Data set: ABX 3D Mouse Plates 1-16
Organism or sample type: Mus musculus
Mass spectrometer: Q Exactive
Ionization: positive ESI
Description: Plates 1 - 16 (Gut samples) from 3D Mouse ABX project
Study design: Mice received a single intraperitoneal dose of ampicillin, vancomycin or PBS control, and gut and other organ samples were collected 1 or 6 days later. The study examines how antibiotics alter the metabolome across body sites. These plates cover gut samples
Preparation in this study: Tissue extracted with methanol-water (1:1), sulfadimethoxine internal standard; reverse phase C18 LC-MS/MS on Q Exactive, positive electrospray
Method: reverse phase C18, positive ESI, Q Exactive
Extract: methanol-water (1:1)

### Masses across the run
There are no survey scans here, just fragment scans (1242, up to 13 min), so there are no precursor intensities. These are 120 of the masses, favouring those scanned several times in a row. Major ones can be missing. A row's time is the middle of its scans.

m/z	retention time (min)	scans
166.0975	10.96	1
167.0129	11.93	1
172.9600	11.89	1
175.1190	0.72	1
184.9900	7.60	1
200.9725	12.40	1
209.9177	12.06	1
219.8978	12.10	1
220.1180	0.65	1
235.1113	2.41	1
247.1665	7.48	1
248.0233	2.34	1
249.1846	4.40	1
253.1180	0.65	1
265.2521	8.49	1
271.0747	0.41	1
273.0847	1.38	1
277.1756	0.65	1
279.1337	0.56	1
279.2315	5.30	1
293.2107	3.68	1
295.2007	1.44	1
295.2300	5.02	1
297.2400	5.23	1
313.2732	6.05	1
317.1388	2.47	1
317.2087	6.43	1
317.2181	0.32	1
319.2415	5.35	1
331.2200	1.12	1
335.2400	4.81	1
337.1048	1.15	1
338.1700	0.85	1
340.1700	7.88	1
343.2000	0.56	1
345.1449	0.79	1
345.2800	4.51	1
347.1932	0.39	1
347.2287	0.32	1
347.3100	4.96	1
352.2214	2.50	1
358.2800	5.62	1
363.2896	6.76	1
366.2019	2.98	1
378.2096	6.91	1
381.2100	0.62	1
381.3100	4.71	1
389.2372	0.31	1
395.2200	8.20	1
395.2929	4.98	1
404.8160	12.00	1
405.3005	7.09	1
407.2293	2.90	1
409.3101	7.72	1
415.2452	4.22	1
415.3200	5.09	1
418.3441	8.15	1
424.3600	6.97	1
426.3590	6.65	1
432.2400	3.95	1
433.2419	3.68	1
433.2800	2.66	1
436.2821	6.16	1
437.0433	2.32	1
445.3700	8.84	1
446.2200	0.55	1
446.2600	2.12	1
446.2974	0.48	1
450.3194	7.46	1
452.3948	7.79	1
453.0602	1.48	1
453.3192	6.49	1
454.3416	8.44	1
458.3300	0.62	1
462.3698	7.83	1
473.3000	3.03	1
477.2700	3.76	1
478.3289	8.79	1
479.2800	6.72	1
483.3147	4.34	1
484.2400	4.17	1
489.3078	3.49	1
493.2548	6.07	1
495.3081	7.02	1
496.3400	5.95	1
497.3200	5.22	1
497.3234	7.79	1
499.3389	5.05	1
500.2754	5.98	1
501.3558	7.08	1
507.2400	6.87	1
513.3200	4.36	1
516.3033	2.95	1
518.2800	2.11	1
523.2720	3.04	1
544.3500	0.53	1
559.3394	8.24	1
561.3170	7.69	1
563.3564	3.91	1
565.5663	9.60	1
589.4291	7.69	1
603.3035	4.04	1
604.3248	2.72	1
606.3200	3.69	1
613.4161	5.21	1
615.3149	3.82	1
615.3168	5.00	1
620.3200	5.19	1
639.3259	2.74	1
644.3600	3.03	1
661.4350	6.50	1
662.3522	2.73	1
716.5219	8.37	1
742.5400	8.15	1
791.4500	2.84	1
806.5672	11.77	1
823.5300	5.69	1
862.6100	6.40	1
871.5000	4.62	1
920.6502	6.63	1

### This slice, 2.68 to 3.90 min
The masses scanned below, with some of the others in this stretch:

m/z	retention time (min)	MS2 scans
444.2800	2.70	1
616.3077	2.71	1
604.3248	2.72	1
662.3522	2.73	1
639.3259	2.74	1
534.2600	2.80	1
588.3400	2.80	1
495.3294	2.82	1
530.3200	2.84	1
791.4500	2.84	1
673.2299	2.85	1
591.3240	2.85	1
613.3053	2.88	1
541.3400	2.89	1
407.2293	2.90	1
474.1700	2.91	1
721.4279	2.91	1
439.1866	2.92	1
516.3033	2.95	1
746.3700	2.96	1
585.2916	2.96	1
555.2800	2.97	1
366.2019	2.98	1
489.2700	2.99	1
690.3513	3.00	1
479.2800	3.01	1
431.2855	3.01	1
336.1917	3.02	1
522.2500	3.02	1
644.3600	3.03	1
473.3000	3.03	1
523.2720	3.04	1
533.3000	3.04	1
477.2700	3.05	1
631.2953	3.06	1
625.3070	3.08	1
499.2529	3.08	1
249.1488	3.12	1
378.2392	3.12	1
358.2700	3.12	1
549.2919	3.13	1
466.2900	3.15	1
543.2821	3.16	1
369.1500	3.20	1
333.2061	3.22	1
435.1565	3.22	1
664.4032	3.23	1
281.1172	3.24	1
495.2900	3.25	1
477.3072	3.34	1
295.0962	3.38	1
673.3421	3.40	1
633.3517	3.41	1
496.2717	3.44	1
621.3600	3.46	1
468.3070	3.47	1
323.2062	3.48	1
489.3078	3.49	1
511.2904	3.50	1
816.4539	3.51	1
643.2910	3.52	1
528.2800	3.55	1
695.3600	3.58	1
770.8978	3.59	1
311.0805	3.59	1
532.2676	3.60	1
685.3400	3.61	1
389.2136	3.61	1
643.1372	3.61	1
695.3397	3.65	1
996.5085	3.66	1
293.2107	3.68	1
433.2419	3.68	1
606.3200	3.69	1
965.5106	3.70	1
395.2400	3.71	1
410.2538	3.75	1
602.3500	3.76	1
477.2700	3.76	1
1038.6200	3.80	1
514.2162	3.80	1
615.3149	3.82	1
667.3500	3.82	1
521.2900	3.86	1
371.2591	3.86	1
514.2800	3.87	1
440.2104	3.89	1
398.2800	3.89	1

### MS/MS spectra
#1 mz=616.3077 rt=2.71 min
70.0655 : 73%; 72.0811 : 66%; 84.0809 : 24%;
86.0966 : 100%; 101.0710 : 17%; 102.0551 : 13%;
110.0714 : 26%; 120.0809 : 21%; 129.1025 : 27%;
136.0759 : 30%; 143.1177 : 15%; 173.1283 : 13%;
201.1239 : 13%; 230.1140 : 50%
Likely formula C29H41N7O8 ([M+H]+, ion C29H42N7O8+).
Assigned peaks:
- 70.0655 C4H8N+
- 72.0811 C4H10N+
- 84.0809 C5H10N+
- 86.0966 C5H12N+
- 101.0710 C4H9N2O+
- 102.0551 C4H8NO2+
- 110.0714 C5H8N3+
- 120.0809 C8H10N+
- 129.1025 C6H13N2O+
- 136.0759 C8H10NO+
- 143.1177 C7H15N2O+
- 173.1283 C8H17N2O2+
- 201.1239 C9H17N2O3+
- 230.1140 C9H16N3O4+

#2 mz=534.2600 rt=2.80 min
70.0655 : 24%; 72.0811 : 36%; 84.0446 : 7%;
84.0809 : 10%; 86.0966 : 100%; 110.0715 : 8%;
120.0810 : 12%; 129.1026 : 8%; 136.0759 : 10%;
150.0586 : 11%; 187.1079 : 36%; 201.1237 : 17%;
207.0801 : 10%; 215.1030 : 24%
Likely formula C22H39N5O8S ([M+H]+, ion C22H40N5O8S+). Likely class: Polypeptides.
Assigned peaks:
- 70.0655 C4H8N+
- 72.0811 C4H10N+
- 84.0446 C4H6NO+
- 84.0809 C5H10N+
- 86.0966 C5H12N+
- 110.0715 C5H8N3+
- 120.0810 C8H10N+
- 129.1026 C6H13N2O+
- 136.0759 C8H10NO+
- 150.0586 C5H12NO2S+
- 187.1079 C8H15N2O3+
- 201.1237 C9H17N2O3+
- 215.1030 C9H15N2O4+

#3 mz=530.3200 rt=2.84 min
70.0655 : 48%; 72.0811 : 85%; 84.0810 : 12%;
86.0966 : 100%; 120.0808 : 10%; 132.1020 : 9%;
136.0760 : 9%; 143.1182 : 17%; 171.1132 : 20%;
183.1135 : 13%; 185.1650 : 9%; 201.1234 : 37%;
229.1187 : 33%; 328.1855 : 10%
Likely formula C24H43N5O8 ([M+H]+, ion C24H44N5O8+). Likely class: Carboxylic acids and derivatives.
Assigned peaks:
- 70.0655 C4H8N+
- 72.0811 C4H10N+
- 84.0810 C5H10N+
- 86.0966 C5H12N+
- 120.0808 C8H10N+
- 132.1020 C6H14NO2+
- 136.0760 C8H10NO+
- 143.1182 C7H15N2O+
- 171.1132 C8H15N2O2+
- 183.1135 C9H15N2O2+
- 185.1650 C10H21N2O+
- 201.1234 C9H17N2O3+
- 229.1187 C10H17N2O4+

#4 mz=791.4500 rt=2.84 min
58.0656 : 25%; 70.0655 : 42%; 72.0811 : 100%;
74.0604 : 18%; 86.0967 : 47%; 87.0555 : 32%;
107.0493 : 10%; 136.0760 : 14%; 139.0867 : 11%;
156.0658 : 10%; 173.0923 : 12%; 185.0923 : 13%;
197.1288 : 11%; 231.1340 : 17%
Fragments with one fitting formula: 173.0923 C7H13N2O3+, 156.0658 C7H10NO3+, 139.0867 C7H11N2O+, 136.0760 C8H10NO+, 107.0493 C7H7O+, 87.0555 C3H7N2O+, 86.0967 C5H12N+, 74.0604 C3H8NO+, 72.0811 C4H10N+, 70.0655 C4H8N+, 58.0656 C3H8N+.

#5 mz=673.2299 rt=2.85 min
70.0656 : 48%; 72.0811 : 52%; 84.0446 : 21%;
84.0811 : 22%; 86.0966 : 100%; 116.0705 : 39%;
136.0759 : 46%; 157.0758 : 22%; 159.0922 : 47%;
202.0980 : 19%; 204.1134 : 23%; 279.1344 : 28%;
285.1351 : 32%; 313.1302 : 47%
Likely formula C30H36N6O10S ([M+H]+, ion C30H37N6O10S+).
Assigned peaks:
- 70.0656 C4H8N+
- 72.0811 C4H10N+
- 84.0446 C4H6NO+
- 84.0811 C5H10N+
- 86.0966 C5H12N+
- 116.0705 C5H10NO2+
- 136.0759 C8H10NO+
- 157.0758 C10H9N2+
- 159.0922 C10H11N2+
- 202.0980 C11H12N3O+
- 204.1134 C11H14N3O+

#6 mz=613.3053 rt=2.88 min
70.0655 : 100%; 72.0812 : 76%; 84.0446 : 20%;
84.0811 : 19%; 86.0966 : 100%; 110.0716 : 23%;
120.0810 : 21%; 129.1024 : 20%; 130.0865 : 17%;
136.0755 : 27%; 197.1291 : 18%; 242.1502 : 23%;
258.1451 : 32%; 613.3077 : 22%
Likely formula C26H46N4O11 ([M+Na]+, ion C26H46N4NaO11+). Another ion of the same compound would help confirm this.
Assigned peaks:
- 70.0655 C4H8N+
- 72.0812 C4H10N+
- 84.0446 C4H6NO+
- 84.0811 C5H10N+
- 86.0966 C5H12N+
- 110.0716 C5H8N3+
- 120.0810 C8H10N+
- 129.1024 C6H13N2O+
- 130.0865 C6H12NO2+
- 136.0755 C8H10NO+
- 197.1291 C10H17N2O2+
- 242.1502 C11H20N3O3+
- 258.1451 C11H20N3O4+
- 613.3077 precursor

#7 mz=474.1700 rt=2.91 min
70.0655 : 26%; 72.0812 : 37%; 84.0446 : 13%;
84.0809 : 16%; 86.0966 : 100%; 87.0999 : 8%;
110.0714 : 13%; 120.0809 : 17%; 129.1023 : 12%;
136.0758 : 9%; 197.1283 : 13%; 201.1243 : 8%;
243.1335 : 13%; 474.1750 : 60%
Fragments with one fitting formula: 136.0758 C8H10NO+, 129.1023 C6H13N2O+, 120.0809 C8H10N+, 110.0714 C5H8N3+, 86.0966 C5H12N+, 84.0809 C5H10N+, 84.0446 C4H6NO+, 72.0812 C4H10N+, 70.0655 C4H8N+.

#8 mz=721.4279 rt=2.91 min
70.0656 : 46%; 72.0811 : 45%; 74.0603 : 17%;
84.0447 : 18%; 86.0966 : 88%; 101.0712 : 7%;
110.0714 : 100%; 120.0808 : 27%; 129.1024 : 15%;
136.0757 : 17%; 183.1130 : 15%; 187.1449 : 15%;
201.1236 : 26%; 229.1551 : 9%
Fragments with one fitting formula: 129.1024 C6H13N2O+, 120.0808 C8H10N+, 110.0714 C5H8N3+, 101.0712 C4H9N2O+, 86.0966 C5H12N+, 84.0447 C4H6NO+, 74.0603 C3H8NO+, 72.0811 C4H10N+, 70.0656 C4H8N+.

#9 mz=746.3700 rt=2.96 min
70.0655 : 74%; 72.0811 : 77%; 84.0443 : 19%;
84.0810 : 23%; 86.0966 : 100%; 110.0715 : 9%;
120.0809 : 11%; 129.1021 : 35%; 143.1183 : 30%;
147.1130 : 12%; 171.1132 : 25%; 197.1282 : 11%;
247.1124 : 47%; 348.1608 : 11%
Tentative composition C32H56N7O11S+.
Assigned peaks:
- 70.0655 C4H8N+
- 72.0811 C4H10N+
- 84.0443 C4H6NO+
- 84.0810 C5H10N+
- 86.0966 C5H12N+
- 110.0715 C5H8N3+
- 120.0809 C8H10N+
- 129.1021 C6H13N2O+
- 143.1183 C7H15N2O+
- 147.1130 C6H15N2O2+
- 171.1132 C8H15N2O2+
- 197.1282 C10H17N2O2+

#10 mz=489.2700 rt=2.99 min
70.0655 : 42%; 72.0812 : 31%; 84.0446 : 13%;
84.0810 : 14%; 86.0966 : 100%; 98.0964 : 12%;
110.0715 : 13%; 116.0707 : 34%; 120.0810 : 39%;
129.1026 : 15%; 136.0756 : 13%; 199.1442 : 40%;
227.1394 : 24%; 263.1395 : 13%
Ion formula C25H37N4O6+; adduct and structure open. Another ion of the same compound would help confirm this.
Assigned peaks:
- 70.0655 C4H8N+
- 72.0812 C4H10N+
- 84.0446 C4H6NO+
- 84.0810 C5H10N+
- 86.0966 C5H12N+
- 98.0964 C6H12N+
- 110.0715 C5H8N3+
- 116.0707 C5H10NO2+
- 120.0810 C8H10N+
- 129.1026 C6H13N2O+
- 136.0756 C8H10NO+
- 199.1442 C10H19N2O2+
- 227.1394 C11H19N2O3+
- 263.1395 C14H19N2O3+

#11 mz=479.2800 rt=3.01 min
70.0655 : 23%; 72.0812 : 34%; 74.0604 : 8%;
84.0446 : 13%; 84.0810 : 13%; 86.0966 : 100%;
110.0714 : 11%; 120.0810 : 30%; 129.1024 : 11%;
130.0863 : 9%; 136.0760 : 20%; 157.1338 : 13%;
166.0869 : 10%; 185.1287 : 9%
Fragments with one fitting formula: 166.0869 C9H12NO2+, 157.1338 C8H17N2O+, 136.0760 C8H10NO+, 130.0863 C6H12NO2+, 129.1024 C6H13N2O+, 120.0810 C8H10N+, 110.0714 C5H8N3+, 86.0966 C5H12N+, 84.0810 C5H10N+, 84.0446 C4H6NO+, 74.0604 C3H8NO+, 72.0812 C4H10N+, 70.0655 C4H8N+.

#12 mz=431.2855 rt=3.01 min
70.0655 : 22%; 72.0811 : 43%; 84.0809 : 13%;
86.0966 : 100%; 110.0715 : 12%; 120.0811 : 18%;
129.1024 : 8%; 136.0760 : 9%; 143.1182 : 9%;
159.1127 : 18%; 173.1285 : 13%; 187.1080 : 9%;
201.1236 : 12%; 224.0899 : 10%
Likely formula C20H38N4O6 ([M+H]+, ion C20H39N4O6+).
Assigned peaks:
- 70.0655 C4H8N+
- 72.0811 C4H10N+
- 84.0809 C5H10N+
- 86.0966 C5H12N+
- 110.0715 C5H8N3+
- 120.0811 C8H10N+
- 129.1024 C6H13N2O+
- 136.0760 C8H10NO+
- 143.1182 C7H15N2O+
- 159.1127 C7H15N2O2+
- 173.1285 C8H17N2O2+
- 187.1080 C8H15N2O3+
- 201.1236 C9H17N2O3+

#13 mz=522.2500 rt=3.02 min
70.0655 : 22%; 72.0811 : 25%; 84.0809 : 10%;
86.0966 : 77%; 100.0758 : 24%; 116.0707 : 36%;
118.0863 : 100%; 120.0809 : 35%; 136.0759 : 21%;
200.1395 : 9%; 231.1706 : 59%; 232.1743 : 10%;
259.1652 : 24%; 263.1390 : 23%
Fragments with one fitting formula: 136.0759 C8H10NO+, 120.0809 C8H10N+, 118.0863 C5H12NO2+, 116.0707 C5H10NO2+, 100.0758 C5H10NO+, 86.0966 C5H12N+, 84.0809 C5H10N+, 72.0811 C4H10N+, 70.0655 C4H8N+.

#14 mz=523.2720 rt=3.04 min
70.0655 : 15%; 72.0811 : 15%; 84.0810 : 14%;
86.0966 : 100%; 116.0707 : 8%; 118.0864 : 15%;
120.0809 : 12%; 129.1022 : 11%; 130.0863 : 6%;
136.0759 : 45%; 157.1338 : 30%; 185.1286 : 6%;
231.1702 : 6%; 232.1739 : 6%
Fragments with one fitting formula: 157.1338 C8H17N2O+, 136.0759 C8H10NO+, 130.0863 C6H12NO2+, 120.0809 C8H10N+, 118.0864 C5H12NO2+, 116.0707 C5H10NO2+, 86.0966 C5H12N+, 84.0810 C5H10N+, 72.0811 C4H10N+, 70.0655 C4H8N+.

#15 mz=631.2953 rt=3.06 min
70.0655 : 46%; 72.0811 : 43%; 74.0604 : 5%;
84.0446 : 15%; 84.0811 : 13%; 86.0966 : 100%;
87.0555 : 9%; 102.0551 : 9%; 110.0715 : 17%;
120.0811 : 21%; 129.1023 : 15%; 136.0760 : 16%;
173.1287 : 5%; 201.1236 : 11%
Fragments with one fitting formula: 173.1287 C8H17N2O2+, 136.0760 C8H10NO+, 129.1023 C6H13N2O+, 120.0811 C8H10N+, 110.0715 C5H8N3+, 102.0551 C4H8NO2+, 87.0555 C3H7N2O+, 86.0966 C5H12N+, 84.0811 C5H10N+, 84.0446 C4H6NO+, 74.0604 C3H8NO+, 72.0811 C4H10N+, 70.0655 C4H8N+.

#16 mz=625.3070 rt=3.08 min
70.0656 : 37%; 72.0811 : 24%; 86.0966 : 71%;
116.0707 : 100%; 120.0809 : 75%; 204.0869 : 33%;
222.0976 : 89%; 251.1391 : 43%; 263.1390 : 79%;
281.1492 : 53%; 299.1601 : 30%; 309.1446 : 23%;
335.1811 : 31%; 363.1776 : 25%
Likely formula C29H44N4O11 ([M+H]+, ion C29H45N4O11+).
Assigned peaks:
- 70.0656 C4H8N+
- 72.0811 C4H10N+
- 86.0966 C5H12N+
- 116.0707 C5H10NO2+
- 120.0809 C8H10N+
- 204.0869 C8H14NO5+
- 222.0976 C8H16NO6+
- 251.1391 C13H19N2O3+
- 263.1390 C14H19N2O3+
- 281.1492 C14H21N2O4+
- 299.1601 C14H23N2O5+
- 309.1446 C15H21N2O5+
- 363.1776 C15H27N2O8+
Candidates for C29H44N4O11 [M+H]+, with the chance of each:
- 7% CCC(C)C(NC(=O)C(CO)NCC(=O)C(O)C(O)C(O)CO)C(=O)NC(Cc1ccccc1)C(=O)N1CCCC1C(=O)O (in silico)
- 5% CC(C)CC(NC(=O)C(CO)NCC(=O)C(O)C(O)C(O)CO)C(=O)NC(Cc1ccccc1)C(=O)N1CCCC1C(=O)O (in silico)
- 88% none of these

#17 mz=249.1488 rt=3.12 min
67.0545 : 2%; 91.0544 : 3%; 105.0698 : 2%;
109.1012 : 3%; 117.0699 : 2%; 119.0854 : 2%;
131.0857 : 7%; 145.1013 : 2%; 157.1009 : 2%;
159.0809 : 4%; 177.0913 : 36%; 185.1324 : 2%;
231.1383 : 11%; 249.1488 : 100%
Ion formula C15H21O3+; adduct and structure open.
Assigned peaks:
- 67.0545 C5H7+
- 91.0544 C7H7+
- 105.0698 C8H9+
- 109.1012 C8H13+
- 117.0699 C9H9+
- 119.0854 C9H11+
- 131.0857 C10H11+
- 145.1013 C11H13+
- 157.1009 C12H13+
- 159.0809 C11H11O+
- 177.0913 C11H13O2+
- 185.1324 C14H17+
- 231.1383 C15H19O2+
- 249.1488 precursor

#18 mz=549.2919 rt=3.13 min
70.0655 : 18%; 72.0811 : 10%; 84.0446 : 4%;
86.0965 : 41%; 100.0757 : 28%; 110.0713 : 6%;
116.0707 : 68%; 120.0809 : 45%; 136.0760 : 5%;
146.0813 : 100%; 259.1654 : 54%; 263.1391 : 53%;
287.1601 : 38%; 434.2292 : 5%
Likely formula C27H40N4O8 ([M+H]+, ion C27H41N4O8+). Likely class: Carboxylic acids and derivatives.
Assigned peaks:
- 70.0655 C4H8N+
- 72.0811 C4H10N+
- 84.0446 C4H6NO+
- 86.0965 C5H12N+
- 100.0757 C5H10NO+
- 110.0713 C5H8N3+
- 116.0707 C5H10NO2+
- 120.0809 C8H10N+
- 136.0760 C8H10NO+
- 146.0813 C6H12NO3+
- 259.1654 C12H23N2O4+
- 263.1391 C14H19N2O3+
- 287.1601 C13H23N2O5+
- 434.2292 C22H32N3O6+

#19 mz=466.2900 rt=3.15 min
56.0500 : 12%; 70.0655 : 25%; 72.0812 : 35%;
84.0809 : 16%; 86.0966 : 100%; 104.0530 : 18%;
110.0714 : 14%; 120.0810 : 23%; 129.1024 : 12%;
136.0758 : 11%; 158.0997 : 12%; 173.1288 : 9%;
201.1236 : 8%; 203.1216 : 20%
Fragments with one fitting formula: 173.1288 C8H17N2O2+, 136.0758 C8H10NO+, 129.1024 C6H13N2O+, 120.0810 C8H10N+, 110.0714 C5H8N3+, 86.0966 C5H12N+, 84.0809 C5H10N+, 72.0812 C4H10N+, 70.0655 C4H8N+, 56.0500 C3H6N+.

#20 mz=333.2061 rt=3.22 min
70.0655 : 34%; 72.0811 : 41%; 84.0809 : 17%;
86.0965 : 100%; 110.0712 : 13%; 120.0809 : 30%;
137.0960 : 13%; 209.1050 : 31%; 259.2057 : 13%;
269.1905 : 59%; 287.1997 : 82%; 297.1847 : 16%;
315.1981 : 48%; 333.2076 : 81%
Losses from the precursor: 2 H2O to 297.1847, CH2O2 + H2O to 269.1905, C2H2O3 to 259.2057. Fragments with one fitting formula: 120.0809 C8H10N+, 110.0712 C5H8N3+, 86.0965 C5H12N+, 84.0809 C5H10N+, 72.0811 C4H10N+, 70.0655 C4H8N+.

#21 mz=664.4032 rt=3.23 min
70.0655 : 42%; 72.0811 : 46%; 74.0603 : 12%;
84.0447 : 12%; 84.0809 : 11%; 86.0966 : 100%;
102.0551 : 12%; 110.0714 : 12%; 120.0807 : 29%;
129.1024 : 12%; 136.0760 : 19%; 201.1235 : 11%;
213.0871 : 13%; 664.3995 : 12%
Fragments with one fitting formula: 136.0760 C8H10NO+, 129.1024 C6H13N2O+, 120.0807 C8H10N+, 110.0714 C5H8N3+, 102.0551 C4H8NO2+, 86.0966 C5H12N+, 84.0809 C5H10N+, 84.0447 C4H6NO+, 74.0603 C3H8NO+, 72.0811 C4H10N+, 70.0655 C4H8N+.

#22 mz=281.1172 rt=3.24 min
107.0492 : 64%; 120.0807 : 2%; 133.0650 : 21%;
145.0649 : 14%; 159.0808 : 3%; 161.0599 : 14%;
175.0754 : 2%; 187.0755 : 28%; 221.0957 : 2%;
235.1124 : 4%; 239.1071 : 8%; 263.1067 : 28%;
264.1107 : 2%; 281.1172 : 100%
Ion formula C18H17O3+; adduct and structure open.
Assigned peaks:
- 107.0492 C7H7O+
- 133.0650 C9H9O+
- 145.0649 C10H9O+
- 159.0808 C11H11O+
- 161.0599 C10H9O2+
- 187.0755 C12H11O2+
- 235.1124 C17H15O+
- 239.1071 C16H15O2+
- 263.1067 C18H15O2+
- 281.1172 precursor

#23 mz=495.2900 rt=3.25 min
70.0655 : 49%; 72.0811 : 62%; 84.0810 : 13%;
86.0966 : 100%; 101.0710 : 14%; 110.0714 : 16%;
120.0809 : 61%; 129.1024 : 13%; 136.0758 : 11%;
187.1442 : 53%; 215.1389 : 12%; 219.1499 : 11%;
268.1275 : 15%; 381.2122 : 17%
Candidate ion formulas, none certain: C22H43N2O10+, score 0.13. Fragments with one fitting formula: 136.0758 C8H10NO+, 129.1024 C6H13N2O+, 120.0809 C8H10N+, 110.0714 C5H8N3+, 101.0710 C4H9N2O+, 86.0966 C5H12N+, 84.0810 C5H10N+, 72.0811 C4H10N+, 70.0655 C4H8N+.

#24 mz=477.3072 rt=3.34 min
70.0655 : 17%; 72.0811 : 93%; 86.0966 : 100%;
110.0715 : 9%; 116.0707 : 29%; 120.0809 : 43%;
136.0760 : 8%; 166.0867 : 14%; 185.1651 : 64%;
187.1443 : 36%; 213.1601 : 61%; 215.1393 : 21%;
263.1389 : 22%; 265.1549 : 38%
Likely formula C25H40N4O5 ([M+H]+, ion C25H41N4O5+). Likely class: Polypeptides.
Assigned peaks:
- 70.0655 C4H8N+
- 72.0811 C4H10N+
- 86.0966 C5H12N+
- 110.0715 C5H8N3+
- 116.0707 C5H10NO2+
- 120.0809 C8H10N+
- 136.0760 C8H10NO+
- 166.0867 C9H12NO2+
- 185.1651 C10H21N2O+
- 187.1443 C9H19N2O2+
- 213.1601 C11H21N2O2+
- 215.1393 C10H19N2O3+
- 263.1389 C14H19N2O3+
- 265.1549 C14H21N2O3+
Candidates for C25H40N4O5 [M+H]+, with the chance of each:
- 19% CCC(C)C(N)C(=O)NC(C(=O)NC(C(=O)NC(Cc1ccccc1)C(=O)O)C(C)C)C(C)C (in silico)
- 3% CC(C)CC(N)C(=O)NC(C(=O)NC(C(=O)NC(Cc1ccccc1)C(=O)O)C(C)C)C(C)C (in silico)
- 78% none of these

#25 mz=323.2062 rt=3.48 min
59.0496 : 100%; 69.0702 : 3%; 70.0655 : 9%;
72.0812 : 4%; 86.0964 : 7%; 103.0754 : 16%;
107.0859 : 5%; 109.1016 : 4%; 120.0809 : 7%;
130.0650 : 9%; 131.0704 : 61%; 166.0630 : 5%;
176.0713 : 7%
Likely formula C15H30O7 ([M+H]+, ion C15H31O7+). Likely class: Organooxygen compounds.
Assigned peaks:
- 59.0496 C3H7O+
- 103.0754 C5H11O2+
- 107.0859 C8H11+
- 109.1016 C8H13+
- 131.0704 C6H11O3+

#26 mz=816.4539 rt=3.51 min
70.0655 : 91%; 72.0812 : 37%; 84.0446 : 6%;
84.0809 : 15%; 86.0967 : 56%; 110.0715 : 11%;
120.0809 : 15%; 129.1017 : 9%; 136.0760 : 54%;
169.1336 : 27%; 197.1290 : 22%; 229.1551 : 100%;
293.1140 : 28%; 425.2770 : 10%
Ion formula C40H62N7O11+; adduct and structure open.
Assigned peaks:
- 70.0655 C4H8N+
- 72.0812 C4H10N+
- 84.0446 C4H6NO+
- 84.0809 C5H10N+
- 86.0967 C5H12N+
- 110.0715 C5H8N3+
- 120.0809 C8H10N+
- 129.1017 C6H13N2O+
- 136.0760 C8H10NO+
- 169.1336 C9H17N2O+
- 197.1290 C10H17N2O2+
- 229.1551 C11H21N2O3+

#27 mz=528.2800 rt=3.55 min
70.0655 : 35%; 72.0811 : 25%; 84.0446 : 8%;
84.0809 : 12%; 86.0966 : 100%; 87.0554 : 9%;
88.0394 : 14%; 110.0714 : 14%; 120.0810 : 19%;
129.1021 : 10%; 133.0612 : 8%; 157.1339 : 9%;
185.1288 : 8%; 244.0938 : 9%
Fragments with one fitting formula: 157.1339 C8H17N2O+, 120.0810 C8H10N+, 110.0714 C5H8N3+, 88.0394 C3H6NO2+, 87.0554 C3H7N2O+, 86.0966 C5H12N+, 84.0809 C5H10N+, 84.0446 C4H6NO+, 72.0811 C4H10N+, 70.0655 C4H8N+.

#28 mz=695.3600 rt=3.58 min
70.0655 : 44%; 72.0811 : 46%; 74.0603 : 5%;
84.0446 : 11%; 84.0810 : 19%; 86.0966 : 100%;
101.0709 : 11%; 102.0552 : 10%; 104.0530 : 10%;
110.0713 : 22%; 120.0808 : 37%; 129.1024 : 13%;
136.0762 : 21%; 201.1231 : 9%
Fragments with one fitting formula: 136.0762 C8H10NO+, 129.1024 C6H13N2O+, 120.0808 C8H10N+, 110.0713 C5H8N3+, 102.0552 C4H8NO2+, 101.0709 C4H9N2O+, 86.0966 C5H12N+, 84.0810 C5H10N+, 84.0446 C4H6NO+, 72.0811 C4H10N+, 70.0655 C4H8N+.

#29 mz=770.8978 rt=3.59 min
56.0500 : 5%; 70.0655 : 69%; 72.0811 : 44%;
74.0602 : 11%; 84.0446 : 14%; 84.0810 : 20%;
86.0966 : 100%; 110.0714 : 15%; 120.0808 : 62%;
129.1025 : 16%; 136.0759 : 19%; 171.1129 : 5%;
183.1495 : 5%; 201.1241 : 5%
Fragments with one fitting formula: 136.0759 C8H10NO+, 129.1025 C6H13N2O+, 120.0808 C8H10N+, 110.0714 C5H8N3+, 86.0966 C5H12N+, 84.0810 C5H10N+, 84.0446 C4H6NO+, 74.0602 C3H8NO+, 72.0811 C4H10N+, 70.0655 C4H8N+, 56.0500 C3H6N+.

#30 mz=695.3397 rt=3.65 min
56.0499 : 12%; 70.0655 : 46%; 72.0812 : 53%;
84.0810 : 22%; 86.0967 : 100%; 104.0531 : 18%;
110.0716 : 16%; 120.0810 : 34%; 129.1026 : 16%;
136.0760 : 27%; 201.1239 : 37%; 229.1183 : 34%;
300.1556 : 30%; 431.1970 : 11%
Fragments with one fitting formula: 136.0760 C8H10NO+, 129.1026 C6H13N2O+, 120.0810 C8H10N+, 86.0967 C5H12N+, 84.0810 C5H10N+, 72.0812 C4H10N+, 70.0655 C4H8N+, 56.0499 C3H6N+.

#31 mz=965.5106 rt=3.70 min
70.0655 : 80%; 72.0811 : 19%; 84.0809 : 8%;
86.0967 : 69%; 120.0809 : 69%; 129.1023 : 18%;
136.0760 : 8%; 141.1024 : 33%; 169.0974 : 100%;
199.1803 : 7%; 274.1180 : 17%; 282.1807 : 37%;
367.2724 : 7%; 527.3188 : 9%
Fragments with one fitting formula: 169.0974 C8H13N2O2+, 141.1024 C7H13N2O+, 136.0760 C8H10NO+, 129.1023 C6H13N2O+, 120.0809 C8H10N+, 86.0967 C5H12N+, 84.0809 C5H10N+, 72.0811 C4H10N+, 70.0655 C4H8N+.

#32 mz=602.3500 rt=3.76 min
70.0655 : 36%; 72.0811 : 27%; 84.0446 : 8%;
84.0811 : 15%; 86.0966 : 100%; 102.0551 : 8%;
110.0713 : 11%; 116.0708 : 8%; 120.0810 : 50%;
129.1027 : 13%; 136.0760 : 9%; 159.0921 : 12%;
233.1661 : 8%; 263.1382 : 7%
Tentative composition C26H48N7O9+. Another ion of the same compound would help confirm this.
Assigned peaks:
- 70.0655 C4H8N+
- 72.0811 C4H10N+
- 84.0446 C4H6NO+
- 84.0811 C5H10N+
- 86.0966 C5H12N+
- 102.0551 C4H8NO2+
- 110.0713 C5H8N3+
- 116.0708 C5H10NO2+
- 120.0810 C8H10N+
- 129.1027 C6H13N2O+
- 136.0760 C8H10NO+
- 159.0921 C10H11N2+
- 233.1661 C14H21N2O+

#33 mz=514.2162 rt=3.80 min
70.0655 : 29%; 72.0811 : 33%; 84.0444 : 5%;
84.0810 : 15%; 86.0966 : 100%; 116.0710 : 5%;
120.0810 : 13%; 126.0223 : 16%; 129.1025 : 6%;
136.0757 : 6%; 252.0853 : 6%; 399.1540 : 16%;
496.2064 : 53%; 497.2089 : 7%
Likely formula C24H33N3O8 ([M+Na]+, ion C24H33N3NaO8+). Likely class: Carboxylic acids and derivatives. Another ion of the same compound would help confirm this.
Assigned peaks:
- 70.0655 C4H8N+
- 72.0811 C4H10N+
- 84.0444 C4H6NO+
- 84.0810 C5H10N+
- 86.0966 C5H12N+
- 116.0710 C5H10NO2+
- 120.0810 C8H10N+
- 129.1025 C6H13N2O+
- 136.0757 C8H10NO+
- 252.0853 C10H15NNaO5+
- 496.2064 C24H31N3NaO7+

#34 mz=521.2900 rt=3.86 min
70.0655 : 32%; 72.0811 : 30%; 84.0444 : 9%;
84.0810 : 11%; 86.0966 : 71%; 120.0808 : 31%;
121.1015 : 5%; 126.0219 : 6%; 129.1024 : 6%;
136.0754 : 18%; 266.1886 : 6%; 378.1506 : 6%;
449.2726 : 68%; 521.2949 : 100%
Fragments with one fitting formula: 129.1024 C6H13N2O+, 121.1015 C9H13+, 120.0808 C8H10N+, 86.0966 C5H12N+, 84.0810 C5H10N+, 84.0444 C4H6NO+, 72.0811 C4H10N+, 70.0655 C4H8N+.

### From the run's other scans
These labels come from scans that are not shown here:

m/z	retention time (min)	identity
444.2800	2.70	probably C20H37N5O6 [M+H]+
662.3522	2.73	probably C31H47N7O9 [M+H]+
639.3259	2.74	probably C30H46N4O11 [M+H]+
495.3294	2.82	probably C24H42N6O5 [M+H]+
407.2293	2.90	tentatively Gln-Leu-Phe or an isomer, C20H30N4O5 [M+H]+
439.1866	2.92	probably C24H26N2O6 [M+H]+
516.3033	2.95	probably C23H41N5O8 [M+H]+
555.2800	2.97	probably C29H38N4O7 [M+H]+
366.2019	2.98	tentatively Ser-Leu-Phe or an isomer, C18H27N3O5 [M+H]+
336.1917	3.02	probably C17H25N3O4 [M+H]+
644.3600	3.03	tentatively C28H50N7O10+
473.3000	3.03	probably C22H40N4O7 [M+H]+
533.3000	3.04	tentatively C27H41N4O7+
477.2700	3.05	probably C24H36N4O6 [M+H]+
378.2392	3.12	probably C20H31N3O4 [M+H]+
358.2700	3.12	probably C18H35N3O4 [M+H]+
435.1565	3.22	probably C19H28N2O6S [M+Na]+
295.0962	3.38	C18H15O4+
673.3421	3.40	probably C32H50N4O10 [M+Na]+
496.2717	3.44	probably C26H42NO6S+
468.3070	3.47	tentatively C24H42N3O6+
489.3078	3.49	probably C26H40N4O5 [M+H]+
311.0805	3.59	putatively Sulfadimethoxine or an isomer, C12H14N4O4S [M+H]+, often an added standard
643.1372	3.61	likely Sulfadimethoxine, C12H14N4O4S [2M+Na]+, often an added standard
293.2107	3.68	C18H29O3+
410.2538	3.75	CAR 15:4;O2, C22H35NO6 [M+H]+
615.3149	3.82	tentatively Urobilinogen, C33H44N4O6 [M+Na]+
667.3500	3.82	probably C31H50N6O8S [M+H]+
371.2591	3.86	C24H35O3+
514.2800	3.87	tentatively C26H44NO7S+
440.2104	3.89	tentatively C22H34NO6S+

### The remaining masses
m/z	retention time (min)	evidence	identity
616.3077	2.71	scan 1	probably C29H41N7O8 [M+H]+
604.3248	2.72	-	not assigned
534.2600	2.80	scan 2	probably C22H39N5O8S [M+H]+
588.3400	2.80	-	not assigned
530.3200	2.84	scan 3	probably C24H43N5O8 [M+H]+
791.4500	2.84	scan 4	not assigned
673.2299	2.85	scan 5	probably C30H36N6O10S [M+H]+
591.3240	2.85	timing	probably [M+H]+ of the molecule that gives 613.3053 (C26H46N4O11)
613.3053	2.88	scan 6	probably C26H46N4O11 [M+Na]+
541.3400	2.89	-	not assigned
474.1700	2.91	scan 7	not assigned
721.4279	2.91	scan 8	not assigned
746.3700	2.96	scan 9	tentatively C32H56N7O11S+
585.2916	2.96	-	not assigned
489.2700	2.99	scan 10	probably C25H37N4O6+
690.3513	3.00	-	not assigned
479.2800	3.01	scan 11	not assigned
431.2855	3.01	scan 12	probably C20H38N4O6 [M+H]+
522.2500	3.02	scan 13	not assigned
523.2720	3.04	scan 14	not assigned
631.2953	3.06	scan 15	not assigned
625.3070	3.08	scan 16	probably C29H44N4O11 [M+H]+
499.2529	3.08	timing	probably [M+Na]+ of the molecule that gives 477.2700 (C24H36N4O6)
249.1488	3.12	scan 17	C15H21O3+
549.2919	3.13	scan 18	probably C27H40N4O8 [M+H]+
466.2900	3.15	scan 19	not assigned
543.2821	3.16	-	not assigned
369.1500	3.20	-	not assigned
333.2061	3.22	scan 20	not assigned
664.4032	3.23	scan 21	not assigned
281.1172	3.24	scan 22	C18H17O3+
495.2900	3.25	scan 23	not assigned
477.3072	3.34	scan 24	probably C25H40N4O5 [M+H]+
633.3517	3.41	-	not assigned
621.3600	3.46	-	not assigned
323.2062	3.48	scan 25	probably C15H30O7 [M+H]+
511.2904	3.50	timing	probably [M+Na]+ of the molecule that gives 489.3078 (C26H40N4O5)
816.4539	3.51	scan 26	C40H62N7O11+
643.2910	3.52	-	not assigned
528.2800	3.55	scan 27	not assigned
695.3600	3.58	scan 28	not assigned
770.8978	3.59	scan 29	not assigned
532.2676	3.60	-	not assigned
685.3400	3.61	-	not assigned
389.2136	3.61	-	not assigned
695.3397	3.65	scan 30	not assigned
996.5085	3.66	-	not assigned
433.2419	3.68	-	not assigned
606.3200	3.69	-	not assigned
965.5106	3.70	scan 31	not assigned
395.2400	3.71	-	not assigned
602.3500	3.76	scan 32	tentatively C26H48N7O9+
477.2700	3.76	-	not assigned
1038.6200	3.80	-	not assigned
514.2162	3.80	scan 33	probably C24H33N3O8 [M+Na]+
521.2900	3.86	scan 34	not assigned
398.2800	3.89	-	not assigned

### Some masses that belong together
- At 2.88 min, 2 masses probably come from one molecule, C26H46N4O11: 613.3053 [M+Na]+ and 591.3240 [M+H]+.
- At 3.05 min, 2 masses probably come from one molecule, C24H36N4O6: 477.2700 [M+H]+ and 499.2529 [M+Na]+.
- At 3.49 min, 2 masses probably come from one molecule, C26H40N4O5: 489.3078 [M+H]+ and 511.2904 [M+Na]+.